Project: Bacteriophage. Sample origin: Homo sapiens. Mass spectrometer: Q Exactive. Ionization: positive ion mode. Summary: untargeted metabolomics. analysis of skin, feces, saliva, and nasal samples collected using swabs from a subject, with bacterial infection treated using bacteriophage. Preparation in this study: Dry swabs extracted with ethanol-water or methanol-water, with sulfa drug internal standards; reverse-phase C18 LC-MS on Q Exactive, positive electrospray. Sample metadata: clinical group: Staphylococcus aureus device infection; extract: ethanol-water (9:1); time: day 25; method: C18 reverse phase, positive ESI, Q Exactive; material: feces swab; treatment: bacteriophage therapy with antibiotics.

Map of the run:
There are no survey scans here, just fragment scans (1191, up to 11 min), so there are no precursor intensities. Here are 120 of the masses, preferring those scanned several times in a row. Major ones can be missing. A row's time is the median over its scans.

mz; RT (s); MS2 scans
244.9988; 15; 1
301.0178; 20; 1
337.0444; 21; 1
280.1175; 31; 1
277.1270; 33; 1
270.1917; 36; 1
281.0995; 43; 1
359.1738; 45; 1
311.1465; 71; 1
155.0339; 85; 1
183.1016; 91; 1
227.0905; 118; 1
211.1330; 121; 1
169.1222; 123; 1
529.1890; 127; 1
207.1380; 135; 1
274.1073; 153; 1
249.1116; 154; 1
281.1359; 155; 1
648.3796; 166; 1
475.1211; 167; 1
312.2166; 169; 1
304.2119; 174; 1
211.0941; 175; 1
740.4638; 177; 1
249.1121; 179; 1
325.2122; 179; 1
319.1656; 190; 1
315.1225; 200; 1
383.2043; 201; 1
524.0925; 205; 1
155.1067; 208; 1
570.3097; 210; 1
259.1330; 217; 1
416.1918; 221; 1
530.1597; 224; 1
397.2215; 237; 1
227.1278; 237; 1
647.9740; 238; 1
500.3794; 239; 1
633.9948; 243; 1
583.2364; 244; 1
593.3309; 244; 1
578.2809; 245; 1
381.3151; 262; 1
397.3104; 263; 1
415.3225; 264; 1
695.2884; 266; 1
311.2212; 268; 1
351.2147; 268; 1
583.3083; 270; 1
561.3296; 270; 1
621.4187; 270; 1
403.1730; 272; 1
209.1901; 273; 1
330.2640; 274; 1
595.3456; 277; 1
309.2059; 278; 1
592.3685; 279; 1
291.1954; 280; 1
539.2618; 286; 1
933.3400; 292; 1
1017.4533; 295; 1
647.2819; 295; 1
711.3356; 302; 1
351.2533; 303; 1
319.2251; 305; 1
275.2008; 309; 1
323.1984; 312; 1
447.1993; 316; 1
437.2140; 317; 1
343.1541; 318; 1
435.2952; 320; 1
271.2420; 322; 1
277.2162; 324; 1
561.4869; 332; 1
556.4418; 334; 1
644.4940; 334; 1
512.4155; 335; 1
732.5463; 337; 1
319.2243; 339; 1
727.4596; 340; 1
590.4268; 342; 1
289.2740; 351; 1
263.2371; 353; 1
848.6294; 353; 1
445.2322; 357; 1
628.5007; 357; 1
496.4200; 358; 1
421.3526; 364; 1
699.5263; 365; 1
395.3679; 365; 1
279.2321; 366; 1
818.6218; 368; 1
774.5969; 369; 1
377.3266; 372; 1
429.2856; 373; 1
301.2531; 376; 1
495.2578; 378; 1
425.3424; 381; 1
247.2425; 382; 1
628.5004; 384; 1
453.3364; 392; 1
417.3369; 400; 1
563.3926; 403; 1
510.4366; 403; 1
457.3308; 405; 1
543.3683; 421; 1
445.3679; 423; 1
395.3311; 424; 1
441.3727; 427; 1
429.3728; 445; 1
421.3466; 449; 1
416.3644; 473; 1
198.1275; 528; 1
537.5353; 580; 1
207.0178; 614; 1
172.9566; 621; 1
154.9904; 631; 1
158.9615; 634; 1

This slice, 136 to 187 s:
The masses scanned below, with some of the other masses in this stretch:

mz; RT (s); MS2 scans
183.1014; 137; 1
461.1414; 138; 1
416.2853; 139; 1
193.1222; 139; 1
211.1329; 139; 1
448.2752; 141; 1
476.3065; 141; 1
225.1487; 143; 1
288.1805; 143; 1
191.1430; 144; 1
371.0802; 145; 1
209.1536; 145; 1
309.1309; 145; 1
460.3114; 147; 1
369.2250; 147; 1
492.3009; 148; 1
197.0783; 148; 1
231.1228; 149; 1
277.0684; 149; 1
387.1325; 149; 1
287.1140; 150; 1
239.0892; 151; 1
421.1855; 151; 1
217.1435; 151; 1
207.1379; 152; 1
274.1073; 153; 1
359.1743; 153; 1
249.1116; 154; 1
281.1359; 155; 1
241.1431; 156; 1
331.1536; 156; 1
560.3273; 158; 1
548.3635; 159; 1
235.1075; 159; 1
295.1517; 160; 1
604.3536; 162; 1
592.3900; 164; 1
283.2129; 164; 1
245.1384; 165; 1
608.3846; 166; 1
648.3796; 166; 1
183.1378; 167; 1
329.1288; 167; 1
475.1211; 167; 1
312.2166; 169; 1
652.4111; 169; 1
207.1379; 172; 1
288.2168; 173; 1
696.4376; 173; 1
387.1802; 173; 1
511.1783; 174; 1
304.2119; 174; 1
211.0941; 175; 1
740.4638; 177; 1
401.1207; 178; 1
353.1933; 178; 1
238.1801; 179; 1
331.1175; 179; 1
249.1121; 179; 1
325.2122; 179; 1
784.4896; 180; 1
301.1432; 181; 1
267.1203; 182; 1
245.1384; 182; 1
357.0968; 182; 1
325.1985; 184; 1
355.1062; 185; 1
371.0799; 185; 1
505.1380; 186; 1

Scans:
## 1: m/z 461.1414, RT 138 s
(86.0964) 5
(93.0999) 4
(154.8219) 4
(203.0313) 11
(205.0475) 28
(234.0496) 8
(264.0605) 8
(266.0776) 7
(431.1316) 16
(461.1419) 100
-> Mass differences fit CH2O to 431.1316. Fragments with one fitting formula: 86.0964 C5H12N+. Formula: undetermined. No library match.

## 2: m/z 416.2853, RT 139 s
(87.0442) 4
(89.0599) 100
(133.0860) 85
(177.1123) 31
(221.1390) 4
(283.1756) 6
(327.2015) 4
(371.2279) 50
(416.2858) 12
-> Likely formula C18H38O9 ([M+NH4]+, ion C18H42NO9+). (p = 0.84).
Structure candidates for C18H38O9 [M+NH4]+, most likely first: 3,6,9,12,15,18,21,24-octaoxahexacosan-1-ol, CCOCCOCCOCCOCCOCCOCCOCCOCCO: 0.41; none of these: 0.59
Peaks: 89.0599 C4H9O2+; 133.0860 C6H13O3+; 177.1123 C8H17O4+; 221.1390 C10H21O5+; 283.1756 C12H27O7+; 371.2279 C16H35O9+ loss of C2H7N; 416.2858 C18H42NO9+ precursor

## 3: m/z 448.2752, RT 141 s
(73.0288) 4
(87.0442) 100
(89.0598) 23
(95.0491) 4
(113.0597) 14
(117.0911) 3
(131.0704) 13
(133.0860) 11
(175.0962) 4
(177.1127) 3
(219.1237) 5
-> Tentative composition C18H42NO11+. (p = 0.66).
Peaks: 87.0442 C4H7O2+; 89.0598 C4H9O2+; 95.0491 C6H7O+; 113.0597 C6H9O2+; 131.0704 C6H11O3+; 133.0860 C6H13O3+; 175.0962 C8H15O4+; 219.1237 C10H19O5+

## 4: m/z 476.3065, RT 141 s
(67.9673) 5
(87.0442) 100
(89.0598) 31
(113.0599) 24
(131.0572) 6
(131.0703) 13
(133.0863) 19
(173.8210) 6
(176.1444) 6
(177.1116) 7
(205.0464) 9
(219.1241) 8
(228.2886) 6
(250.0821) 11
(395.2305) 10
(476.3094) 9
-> [M+NH4]+ of C20H42O11, probably decaethylene glycol, OCCOCCOCCOCCOCCOCCOCCOCCOCCOCCO. (p = 0.71). Likely class: Organooxygen compounds.
Structure candidates for C20H42O11 [M+NH4]+, most likely first: decaethylene glycol, OCCOCCOCCOCCOCCOCCOCCOCCOCCOCCO: 0.71; COC(COCCOCCOCCOCCOCCOCCOCCOCCO)OC: 0.03; none of these: 0.26
Peaks: 87.0442 C4H7O2+; 89.0598 C4H9O2+; 113.0599 C6H9O2+; 131.0703 C6H11O3+; 133.0863 C6H13O3+; 176.1444 C12H18N+; 177.1116 C8H17O4+; 476.3094 C20H46NO11+ precursor

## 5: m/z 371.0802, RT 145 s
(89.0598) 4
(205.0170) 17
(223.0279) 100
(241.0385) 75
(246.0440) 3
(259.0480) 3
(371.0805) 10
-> Reads as metal adduct ion. (p = 0.79)

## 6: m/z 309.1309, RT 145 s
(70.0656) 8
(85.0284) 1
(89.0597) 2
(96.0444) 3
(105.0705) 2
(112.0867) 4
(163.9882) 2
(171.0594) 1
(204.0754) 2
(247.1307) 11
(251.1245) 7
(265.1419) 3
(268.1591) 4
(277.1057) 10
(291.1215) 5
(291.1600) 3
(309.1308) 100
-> Mass differences fit H2O to 291.1215, CH4O to 277.1057, CO2 to 265.1419. Tentative formulas, best first: C12H17N6O4+, score 0.88. The first would be C12H16N6O4 as [M+H]+. Assuming C12H17N6O4+: assigned product ions: 291.1215 C12H15N6O3+, 277.1057 C11H13N6O3+, 265.1419 C11H17N6O2+, 251.1245 C10H15N6O2+, 247.1307 C11H15N6O+, 112.0867 C5H10N3+, 105.0705 C8H9+, 96.0444 C5H6NO+, 89.0597 C4H9O2+, 85.0284 C4H5O2+, 70.0656 C4H8N+. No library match.

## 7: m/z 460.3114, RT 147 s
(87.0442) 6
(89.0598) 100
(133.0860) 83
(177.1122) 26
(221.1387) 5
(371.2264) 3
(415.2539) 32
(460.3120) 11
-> Tentatively PEG-10EO, CCOCCOCCOCCOCCOCCOCCOCCOCCOCCO (C20H42O10, [M+NH4]+). (p = 0.55).
Structure candidates for C20H42O10 [M+NH4]+, most likely first: PEG-10EO, CCOCCOCCOCCOCCOCCOCCOCCOCCOCCO: 0.55; none of these: 0.45
Peaks: 87.0442 C4H7O2+; 89.0598 C4H9O2+; 133.0860 C6H13O3+; 177.1122 C8H17O4+; 221.1387 C10H21O5+; 415.2539 C18H39O10+ loss of C2H7N; 460.3120 C20H46NO10+ precursor

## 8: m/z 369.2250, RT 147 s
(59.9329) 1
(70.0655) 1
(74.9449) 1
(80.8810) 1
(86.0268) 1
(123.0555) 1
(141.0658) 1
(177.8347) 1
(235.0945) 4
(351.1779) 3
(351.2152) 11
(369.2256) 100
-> Composition C18H34NaO6+; not identified further. This scan alone may not settle the call. (p = 0.95).
Peaks: 351.2152 C18H32NaO5+ loss of H2O; 369.2256 C18H34NaO6+ precursor

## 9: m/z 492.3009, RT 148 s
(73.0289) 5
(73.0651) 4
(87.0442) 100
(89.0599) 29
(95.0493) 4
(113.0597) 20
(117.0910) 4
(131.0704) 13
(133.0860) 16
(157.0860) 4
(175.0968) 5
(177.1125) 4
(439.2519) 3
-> [M+NH4]+ of C20H42O12; a weak lead is OCCOCCOCCOCCOCCOOCCOCCOCCOCCOCCO or something close to it. (p = 0.52). Likely class: Organooxygen compounds.
Structure candidates for C20H42O12 [M+NH4]+, most likely first: OCCOCCOCCOCCOCCOOCCOCCOCCOCCOCCO: 0.20; none of these: 0.80
Peaks: 73.0289 C3H5O2+; 73.0651 C4H9O+; 87.0442 C4H7O2+; 89.0599 C4H9O2+; 95.0493 C6H7O+; 113.0597 C6H9O2+; 131.0704 C6H11O3+; 133.0860 C6H13O3+; 157.0860 C8H13O3+; 175.0968 C8H15O4+; 177.1125 C8H17O4+

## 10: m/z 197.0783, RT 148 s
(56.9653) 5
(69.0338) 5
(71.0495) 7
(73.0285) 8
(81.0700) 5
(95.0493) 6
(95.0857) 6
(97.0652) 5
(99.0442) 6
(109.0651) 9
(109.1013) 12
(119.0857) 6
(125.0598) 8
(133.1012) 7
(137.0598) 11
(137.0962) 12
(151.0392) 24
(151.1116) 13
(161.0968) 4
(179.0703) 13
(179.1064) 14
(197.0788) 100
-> Tentative composition C8H14NaO4+. (p = 0.76).
Structure candidates for C8H14O4 [M+Na]+, most likely first: Suberic acid, O=C(O)CCCCCCC(=O)O: 0.13; none of these: 0.87
Peaks: 69.0338 C4H5O+; 71.0495 C4H7O+; 73.0285 C3H5O2+; 81.0700 C6H9+; 95.0493 C6H7O+; 95.0857 C7H11+; 97.0652 C6H9O+; 99.0442 C5H7O2+ loss of C3H7NaO2; 109.0651 C7H9O+; 125.0598 C7H9O2+; 137.0598 C8H9O2+; 197.0788 C8H14NaO4+ precursor

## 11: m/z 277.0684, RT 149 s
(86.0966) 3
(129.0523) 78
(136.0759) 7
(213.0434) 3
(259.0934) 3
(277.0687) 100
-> Tentatively 2-[2-(2-hydroxyethoxy)ethoxycarbonyl]benzoic acid, O=C(O)c1ccccc1C(=O)OCCOCCO (C12H14O6, [M+Na]+). This scan alone may not settle the call. (p = 0.50).
Structure candidates for C12H14O6 [M+Na]+, most likely first: 2-[2-(2-hydroxyethoxy)ethoxycarbonyl]benzoic acid, O=C(O)c1ccccc1C(=O)OCCOCCO: 0.50; none of these: 0.50
Peaks: 129.0523 C4H10NaO3+; 277.0687 C12H14NaO6+ precursor

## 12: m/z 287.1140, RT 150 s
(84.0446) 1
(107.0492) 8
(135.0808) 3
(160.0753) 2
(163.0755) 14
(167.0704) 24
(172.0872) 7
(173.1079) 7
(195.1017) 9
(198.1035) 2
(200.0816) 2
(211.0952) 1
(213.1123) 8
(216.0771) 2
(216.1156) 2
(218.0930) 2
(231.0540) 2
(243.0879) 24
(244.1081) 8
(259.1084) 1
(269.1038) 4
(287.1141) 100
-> Tentatively 10-(2-hydroxyethyl)-7,8-dimethylbenzo[g]pteridine-2,4-dione, Cc1cc2nc3c(=O)[nH]c(=O)nc-3n(CCO)c2cc1C (C14H14N4O3, [M+H]+). (p = 0.55). Likely class: Pteridines and derivatives.
Structure candidates for C14H14N4O3 [M+H]+, most likely first: 10-(2-hydroxyethyl)-7,8-dimethylbenzo[g]pteridine-2,4-dione, Cc1cc2nc3c(=O)[nH]c(=O)nc-3n(CCO)c2cc1C: 0.55; Cc1cc2nc3nc(O)n(CCO)c(=O)c3nc2cc1C (in silico): 0.03; none of these: 0.42
Peaks: 84.0446 C4H6NO+; 107.0492 C7H7O+; 135.0808 C9H11O+; 160.0753 C10H10NO+; 163.0755 C10H11O2+; 167.0704 C9H11O3+; 172.0872 C10H10N3+; 173.1079 C11H13N2+; 198.1035 C12H12N3+ loss of C2H3NO3; 200.0816 C11H10N3O+ loss of C3H5NO2; 216.0771 C11H10N3O2+ loss of C3H5NO; 218.0930 C11H12N3O2+ loss of C3H3NO; 243.0879 C12H11N4O2+ loss of C2H4O; 244.1081 C13H14N3O2+ loss of HNCO; 269.1038 C14H13N4O2+ loss of H2O; 287.1141 C14H15N4O3+ precursor

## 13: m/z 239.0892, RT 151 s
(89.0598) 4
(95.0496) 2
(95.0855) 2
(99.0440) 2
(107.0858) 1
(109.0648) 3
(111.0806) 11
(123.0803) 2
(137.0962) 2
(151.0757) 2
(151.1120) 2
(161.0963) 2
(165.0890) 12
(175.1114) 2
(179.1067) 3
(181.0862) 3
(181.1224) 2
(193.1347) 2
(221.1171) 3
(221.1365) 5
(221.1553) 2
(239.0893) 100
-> Likely formula C10H16O5 ([M+Na]+, ion C10H16NaO5+). (p = 0.72).
Peaks: 89.0598 C4H9O2+; 95.0496 C6H7O+; 95.0855 C7H11+; 99.0440 C5H7O2+; 107.0858 C8H11+; 109.0648 C7H9O+; 111.0806 C7H11O+; 123.0803 C8H11O+; 137.0962 C9H13O+; 151.0757 C9H11O2+; 165.0890 C8H14NaO2+ loss of C2H2O3; 181.0862 C10H13O3+; 239.0893 C10H16NaO5+ precursor

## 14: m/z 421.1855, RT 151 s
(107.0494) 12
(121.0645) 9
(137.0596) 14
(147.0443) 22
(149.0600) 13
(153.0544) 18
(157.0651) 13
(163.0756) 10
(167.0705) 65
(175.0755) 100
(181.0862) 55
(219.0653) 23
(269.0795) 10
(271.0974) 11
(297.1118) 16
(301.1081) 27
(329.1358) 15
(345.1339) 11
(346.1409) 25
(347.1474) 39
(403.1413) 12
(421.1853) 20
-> Likely formula C22H28O8 ([M+H]+, ion C22H29O8+). (p = 0.83).
Peaks: 107.0494 C7H7O+; 121.0645 C8H9O+; 137.0596 C8H9O2+; 147.0443 C9H7O2+; 149.0600 C9H9O2+; 153.0544 C8H9O3+; 157.0651 C11H9O+; 163.0756 C10H11O2+; 167.0705 C9H11O3+; 175.0755 C11H11O2+; 181.0862 C10H13O3+; 219.0653 C12H11O4+; 271.0974 C16H15O4+; 301.1081 C17H17O5+; 345.1339 C19H21O6+ loss of C3H8O2; 346.1409 C19H22O6+•; 421.1853 C22H29O8+ precursor

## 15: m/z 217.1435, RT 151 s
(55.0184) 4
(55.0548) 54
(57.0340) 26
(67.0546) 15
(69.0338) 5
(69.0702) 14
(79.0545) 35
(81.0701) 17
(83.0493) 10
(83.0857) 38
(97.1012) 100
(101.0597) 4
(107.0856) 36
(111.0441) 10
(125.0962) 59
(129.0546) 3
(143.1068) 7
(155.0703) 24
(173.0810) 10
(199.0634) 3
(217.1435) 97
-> A weak lead: MG 8:0;O, C11H22O5, [M+H-H2O]+. (p = 0.78).
Peaks: 55.0184 C3H3O+; 55.0548 C4H7+; 57.0340 C3H5O+; 67.0546 C5H7+; 69.0338 C4H5O+; 69.0702 C5H9+; 79.0545 C6H7+; 81.0701 C6H9+; 83.0493 C5H7O+; 83.0857 C6H11+; 97.1012 C7H13+; 107.0856 C8H11+; 111.0441 C6H7O2+; 125.0962 C8H13O+ loss of C3H8O3; 143.1068 C8H15O2+ loss of C3H6O2; 155.0703 C8H11O3+; 173.0810 C8H13O4+ loss of C3H8; 217.1435 C11H21O4+ precursor

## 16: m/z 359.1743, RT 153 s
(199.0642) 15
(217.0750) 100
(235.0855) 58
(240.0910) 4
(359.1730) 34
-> Reads as metal adduct ion. (p = 0.77)

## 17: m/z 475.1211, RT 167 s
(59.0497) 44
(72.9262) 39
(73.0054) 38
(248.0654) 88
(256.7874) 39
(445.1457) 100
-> Tentative composition C21H24NaO11+. This scan alone may not settle the call.

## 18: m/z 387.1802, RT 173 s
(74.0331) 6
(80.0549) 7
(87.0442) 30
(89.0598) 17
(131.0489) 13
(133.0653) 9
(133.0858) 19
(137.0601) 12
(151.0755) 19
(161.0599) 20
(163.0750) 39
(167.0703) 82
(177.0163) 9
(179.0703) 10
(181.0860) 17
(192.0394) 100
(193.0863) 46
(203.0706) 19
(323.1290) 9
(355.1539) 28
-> Composition C22H27O6+; not identified further. (p = 0.95).
Structure candidates for C22H28O7 [M+H-H2O]+, most likely first: COCC=Cc1ccc(OC(CO)Cc2cc(OC)c(O)c(OC)c2)c(OC)c1 (in silico): 0.12; COCC=Cc1ccc(OC(COC)C(O)c2ccc(O)c(OC)c2)c(OC)c1: 0.08; none of these: 0.80
Peaks: 87.0442 C4H7O2+; 131.0489 C9H7O+; 133.0653 C9H9O+; 137.0601 C8H9O2+; 151.0755 C9H11O2+; 161.0599 C10H9O2+; 163.0750 C10H11O2+; 167.0703 C9H11O3+; 179.0703 C10H11O3+; 181.0860 C10H13O3+; 193.0863 C11H13O3+; 203.0706 C12H11O3+; 323.1290 C20H19O4+; 355.1539 C21H23O5+ loss of CH4O

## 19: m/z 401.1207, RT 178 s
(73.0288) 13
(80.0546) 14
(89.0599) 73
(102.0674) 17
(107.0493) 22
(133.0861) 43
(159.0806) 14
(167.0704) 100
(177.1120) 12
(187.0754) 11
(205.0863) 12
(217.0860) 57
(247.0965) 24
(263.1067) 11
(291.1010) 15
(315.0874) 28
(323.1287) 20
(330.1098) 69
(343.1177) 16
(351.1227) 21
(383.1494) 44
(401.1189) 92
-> Tentative composition C19H22NaO8+. (p = 0.61).
Peaks: 73.0288 C3H5O2+; 89.0599 C4H9O2+; 107.0493 C7H7O+; 133.0861 C6H13O3+; 159.0806 C11H11O+; 167.0704 C9H11O3+; 177.1120 C8H17O4+; 187.0754 C12H11O2+; 205.0863 C12H13O3+; 217.0860 C13H13O3+; 247.0965 C14H15O4+; 263.1067 C18H15O2+; 315.0874 C17H15O6+; 330.1098 C18H18O6+•; 343.1177 C19H19O6+; 401.1189 C19H22NaO8+ precursor

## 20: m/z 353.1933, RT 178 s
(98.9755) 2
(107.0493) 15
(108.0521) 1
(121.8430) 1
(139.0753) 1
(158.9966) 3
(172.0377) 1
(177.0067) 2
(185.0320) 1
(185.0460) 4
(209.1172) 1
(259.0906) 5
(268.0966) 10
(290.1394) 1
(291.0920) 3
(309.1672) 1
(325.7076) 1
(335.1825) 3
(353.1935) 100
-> Mass differences fit H2O to 335.1825. Fragments with one fitting formula: 107.0493 C7H7O+. Formula: undetermined. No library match.

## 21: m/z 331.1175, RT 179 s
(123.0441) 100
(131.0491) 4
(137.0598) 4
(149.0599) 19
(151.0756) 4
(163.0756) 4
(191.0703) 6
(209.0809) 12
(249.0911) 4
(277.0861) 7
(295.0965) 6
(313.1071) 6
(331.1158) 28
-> Tentatively 3,4-bis[(3,4-dihydroxyphenyl)methyl]oxolan-2-one, O=C1OCC(Cc2ccc(O)c(O)c2)C1Cc1ccc(O)c(O)c1 (C18H18O6, [M+H]+). (p = 0.54).
Structure candidates for C18H18O6 [M+H]+, most likely first: 3,4-bis[(3,4-dihydroxyphenyl)methyl]oxolan-2-one, O=C1OCC(Cc2ccc(O)c(O)c2)C1Cc1ccc(O)c(O)c1: 0.54; 4,4-bis[(3,4-dihydroxyphenyl)methyl]oxolan-2-one, O=C1CC(Cc2ccc(O)c(O)c2)(Cc2ccc(O)c(O)c2)CO1: 0.06; none of these: 0.40
Peaks: 123.0441 C7H7O2+; 131.0491 C9H7O+; 137.0598 C8H9O2+; 149.0599 C9H9O2+; 191.0703 C11H11O3+; 209.0809 C11H13O4+; 249.0911 C17H13O2+; 277.0861 C18H13O3+ loss of 3 H2O; 295.0965 C18H15O4+ loss of 2 H2O; 313.1071 C18H17O5+ loss of H2O; 331.1158 C18H19O6+ precursor

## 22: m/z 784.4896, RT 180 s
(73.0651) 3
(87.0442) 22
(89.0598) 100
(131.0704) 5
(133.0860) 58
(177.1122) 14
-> [M+NH4]+ of C34H70O18, probably HO-PEG17-OH, OCCOCCOCCOCCOCCOCCOCCOCCOCCOCCOCCOCCOCCOCCOCCOCCOCCO. (p = 0.87). Likely class: Organooxygen compounds.
Structure candidates for C34H70O18 [M+NH4]+, most likely first: HO-PEG17-OH, OCCOCCOCCOCCOCCOCCOCCOCCOCCOCCOCCOCCOCCOCCOCCOCCOCCO: 0.87; none of these: 0.13
Peaks: 87.0442 C4H7O2+; 89.0598 C4H9O2+; 131.0704 C6H11O3+; 133.0860 C6H13O3+; 177.1122 C8H17O4+

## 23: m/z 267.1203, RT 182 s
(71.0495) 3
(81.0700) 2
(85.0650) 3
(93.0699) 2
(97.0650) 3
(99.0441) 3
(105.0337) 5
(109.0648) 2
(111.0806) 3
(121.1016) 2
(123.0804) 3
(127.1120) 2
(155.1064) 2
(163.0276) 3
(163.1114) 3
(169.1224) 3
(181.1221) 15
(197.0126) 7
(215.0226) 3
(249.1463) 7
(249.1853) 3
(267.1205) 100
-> Likely formula C12H20O5 ([M+Na]+, ion C12H20NaO5+). This scan alone may not settle the call. (p = 0.81).
Peaks: 71.0495 C4H7O+; 81.0700 C6H9+; 85.0650 C5H9O+; 93.0699 C7H9+; 97.0650 C6H9O+; 99.0441 C5H7O2+; 105.0337 C7H5O+; 109.0648 C7H9O+; 111.0806 C7H11O+; 121.1016 C9H13+; 123.0804 C8H11O+; 127.1120 C8H15O+; 155.1064 C9H15O2+; 163.1114 C11H15O+; 169.1224 C10H17O2+ loss of C2H3NaO3; 181.1221 C11H17O2+ loss of CH3NaO3; 267.1205 C12H20NaO5+ precursor

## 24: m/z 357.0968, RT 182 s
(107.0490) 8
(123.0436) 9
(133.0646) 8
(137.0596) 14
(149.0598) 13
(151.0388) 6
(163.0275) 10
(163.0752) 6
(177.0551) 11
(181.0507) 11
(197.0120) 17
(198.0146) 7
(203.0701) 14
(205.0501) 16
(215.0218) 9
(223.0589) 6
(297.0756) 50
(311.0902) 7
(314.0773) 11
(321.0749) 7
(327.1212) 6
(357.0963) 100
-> Likely formula C19H16O7 ([M+H]+, ion C19H17O7+). (p = 0.77).
Peaks: 107.0490 C7H7O+; 123.0436 C7H7O2+; 133.0646 C9H9O+; 137.0596 C8H9O2+; 149.0598 C9H9O2+; 151.0388 C8H7O3+; 163.0752 C10H11O2+; 177.0551 C10H9O3+; 181.0507 C9H9O4+; 203.0701 C12H11O3+; 205.0501 C11H9O4+; 297.0756 C17H13O5+ loss of C2H4O2; 321.0749 C19H13O5+ loss of 2 H2O; 357.0963 C19H17O7+ precursor

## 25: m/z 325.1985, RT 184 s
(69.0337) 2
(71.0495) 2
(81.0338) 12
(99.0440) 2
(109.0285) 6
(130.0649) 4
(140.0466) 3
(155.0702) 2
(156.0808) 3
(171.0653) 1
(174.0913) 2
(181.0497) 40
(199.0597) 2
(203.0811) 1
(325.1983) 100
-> Fragments with one fitting formula: 156.0808 C11H10N+, 130.0649 C9H8N+, 109.0285 C6H5O2+, 99.0440 C5H7O2+, 81.0338 C5H5O+. Formula: undetermined. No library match.

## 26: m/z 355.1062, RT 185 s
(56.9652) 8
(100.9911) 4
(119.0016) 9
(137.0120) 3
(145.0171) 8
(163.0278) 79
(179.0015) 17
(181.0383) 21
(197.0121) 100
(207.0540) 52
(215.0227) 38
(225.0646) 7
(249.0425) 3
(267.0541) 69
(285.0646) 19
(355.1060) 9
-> Reads as metal adduct ion. (p = 0.88)

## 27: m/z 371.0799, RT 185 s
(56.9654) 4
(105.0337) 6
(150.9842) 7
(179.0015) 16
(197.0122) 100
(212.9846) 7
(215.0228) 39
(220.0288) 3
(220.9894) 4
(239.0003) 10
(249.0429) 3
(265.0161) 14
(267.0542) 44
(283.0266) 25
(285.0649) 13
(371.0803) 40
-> Tentative formulas, best first: C16H19O8S+, score 0.56. Assuming C16H19O8S+: assigned ions: 283.0266 C12H11O6S+, 267.0542 C9H15O7S+, 265.0161 C12H9O5S+, 239.0003 C10H7O5S+, 215.0228 C5H11O7S+, 212.9846 C8H5O5S+, 197.0122 C5H9O6S+, 179.0015 C5H7O5S+, 105.0337 C7H5O+. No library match.

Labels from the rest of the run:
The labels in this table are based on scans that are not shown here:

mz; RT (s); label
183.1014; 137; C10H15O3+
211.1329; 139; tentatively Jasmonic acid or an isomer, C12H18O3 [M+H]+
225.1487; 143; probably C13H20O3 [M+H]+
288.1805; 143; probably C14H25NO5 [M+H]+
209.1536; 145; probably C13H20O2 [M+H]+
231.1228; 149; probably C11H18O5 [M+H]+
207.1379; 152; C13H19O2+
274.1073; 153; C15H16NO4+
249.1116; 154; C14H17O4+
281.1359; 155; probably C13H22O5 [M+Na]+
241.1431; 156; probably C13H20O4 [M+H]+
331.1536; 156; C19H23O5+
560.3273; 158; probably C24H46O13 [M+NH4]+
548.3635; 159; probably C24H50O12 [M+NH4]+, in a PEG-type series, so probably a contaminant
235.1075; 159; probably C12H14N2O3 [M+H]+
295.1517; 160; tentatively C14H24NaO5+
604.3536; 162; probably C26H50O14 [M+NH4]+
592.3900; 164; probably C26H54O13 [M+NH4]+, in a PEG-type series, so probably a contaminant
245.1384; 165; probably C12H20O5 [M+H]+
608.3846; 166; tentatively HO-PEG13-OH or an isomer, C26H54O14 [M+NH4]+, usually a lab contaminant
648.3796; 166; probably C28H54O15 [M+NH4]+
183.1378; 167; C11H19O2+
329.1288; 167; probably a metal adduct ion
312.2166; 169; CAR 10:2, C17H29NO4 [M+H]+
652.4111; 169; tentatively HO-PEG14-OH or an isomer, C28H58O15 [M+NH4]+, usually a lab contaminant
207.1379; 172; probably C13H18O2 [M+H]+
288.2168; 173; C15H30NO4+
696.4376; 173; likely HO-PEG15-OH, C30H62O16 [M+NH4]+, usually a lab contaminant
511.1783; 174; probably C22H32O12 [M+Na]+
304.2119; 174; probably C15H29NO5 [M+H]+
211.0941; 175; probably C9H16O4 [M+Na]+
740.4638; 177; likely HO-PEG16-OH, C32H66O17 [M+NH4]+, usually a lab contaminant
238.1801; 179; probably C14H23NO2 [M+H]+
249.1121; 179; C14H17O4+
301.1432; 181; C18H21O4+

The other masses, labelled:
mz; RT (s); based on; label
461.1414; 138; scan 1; unassigned
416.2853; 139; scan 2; probably C18H38O9 [M+NH4]+, in a PEG-type series, so probably a contaminant
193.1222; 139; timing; probably [M+H-H2O]+ of the molecule that gives 211.1329 (tentatively Jasmonic acid or an isomer)
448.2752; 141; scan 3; tentatively C18H42NO11+, in a PEG-type series, so probably a contaminant
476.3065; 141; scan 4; likely decaethylene glycol, C20H42O11 [M+NH4]+, usually a lab contaminant
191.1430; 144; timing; probably [M+H-H2O]+ of the molecule that gives 209.1536 (C13H20O2)
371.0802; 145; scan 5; probably a metal adduct ion
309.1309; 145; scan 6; unassigned
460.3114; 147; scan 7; tentatively PEG-10EO, C20H42O10 [M+NH4]+, usually a lab contaminant
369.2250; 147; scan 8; probably C18H34NaO6+
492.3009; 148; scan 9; tentatively OCCOCCOCCOCCOCCOOCCOCCOCCOCCOCCO or an isomer, C20H42O12 [M+NH4]+, usually a lab contaminant
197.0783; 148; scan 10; tentatively C8H14NaO4+
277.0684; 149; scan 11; tentatively 2-[2-(2-hydroxyethoxy)ethoxycarbonyl]benzoic acid, C12H14O6 [M+Na]+, usually a lab contaminant
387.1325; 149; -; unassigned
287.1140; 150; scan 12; tentatively 10-(2-hydroxyethyl)-7,8-dimethylbenzo[g]pteridine-2,4-dione, C14H14N4O3 [M+H]+
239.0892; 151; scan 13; probably C10H16O5 [M+Na]+
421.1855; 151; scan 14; probably C22H28O8 [M+H]+
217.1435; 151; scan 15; tentatively MG 8:0;O, C11H22O5 [M+H-H2O]+
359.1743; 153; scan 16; probably a metal adduct ion
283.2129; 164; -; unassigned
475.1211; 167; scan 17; tentatively C21H24NaO11+
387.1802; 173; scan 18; C22H27O6+
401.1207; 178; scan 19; tentatively C19H22NaO8+
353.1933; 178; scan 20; unassigned
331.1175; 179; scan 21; tentatively 3,4-bis[(3,4-dihydroxyphenyl)methyl]oxolan-2-one, C18H18O6 [M+H]+
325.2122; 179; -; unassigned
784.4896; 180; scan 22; likely HO-PEG17-OH, C34H70O18 [M+NH4]+, usually a lab contaminant
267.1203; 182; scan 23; probably C12H20O5 [M+Na]+
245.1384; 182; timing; probably [M+H]+ of the molecule that gives 267.1203 (C12H20O5)
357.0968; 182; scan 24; probably C19H16O7 [M+H]+
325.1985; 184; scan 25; unassigned
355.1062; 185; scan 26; probably a metal adduct ion
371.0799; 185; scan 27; unassigned
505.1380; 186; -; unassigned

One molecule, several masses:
- At 139 s, 2 masses probably come from one molecule, tentatively Jasmonic acid or an isomer (C12H18O3): 211.1329 [M+H]+ and 193.1222 [M+H-H2O]+.
- At 145 s, 2 masses probably come from one molecule, C13H20O2: 209.1536 [M+H]+ and 191.1430 [M+H-H2O]+.
- At 182 s, 2 masses probably come from one molecule, C12H20O5: 267.1203 [M+Na]+ and 245.1384 [M+H]+.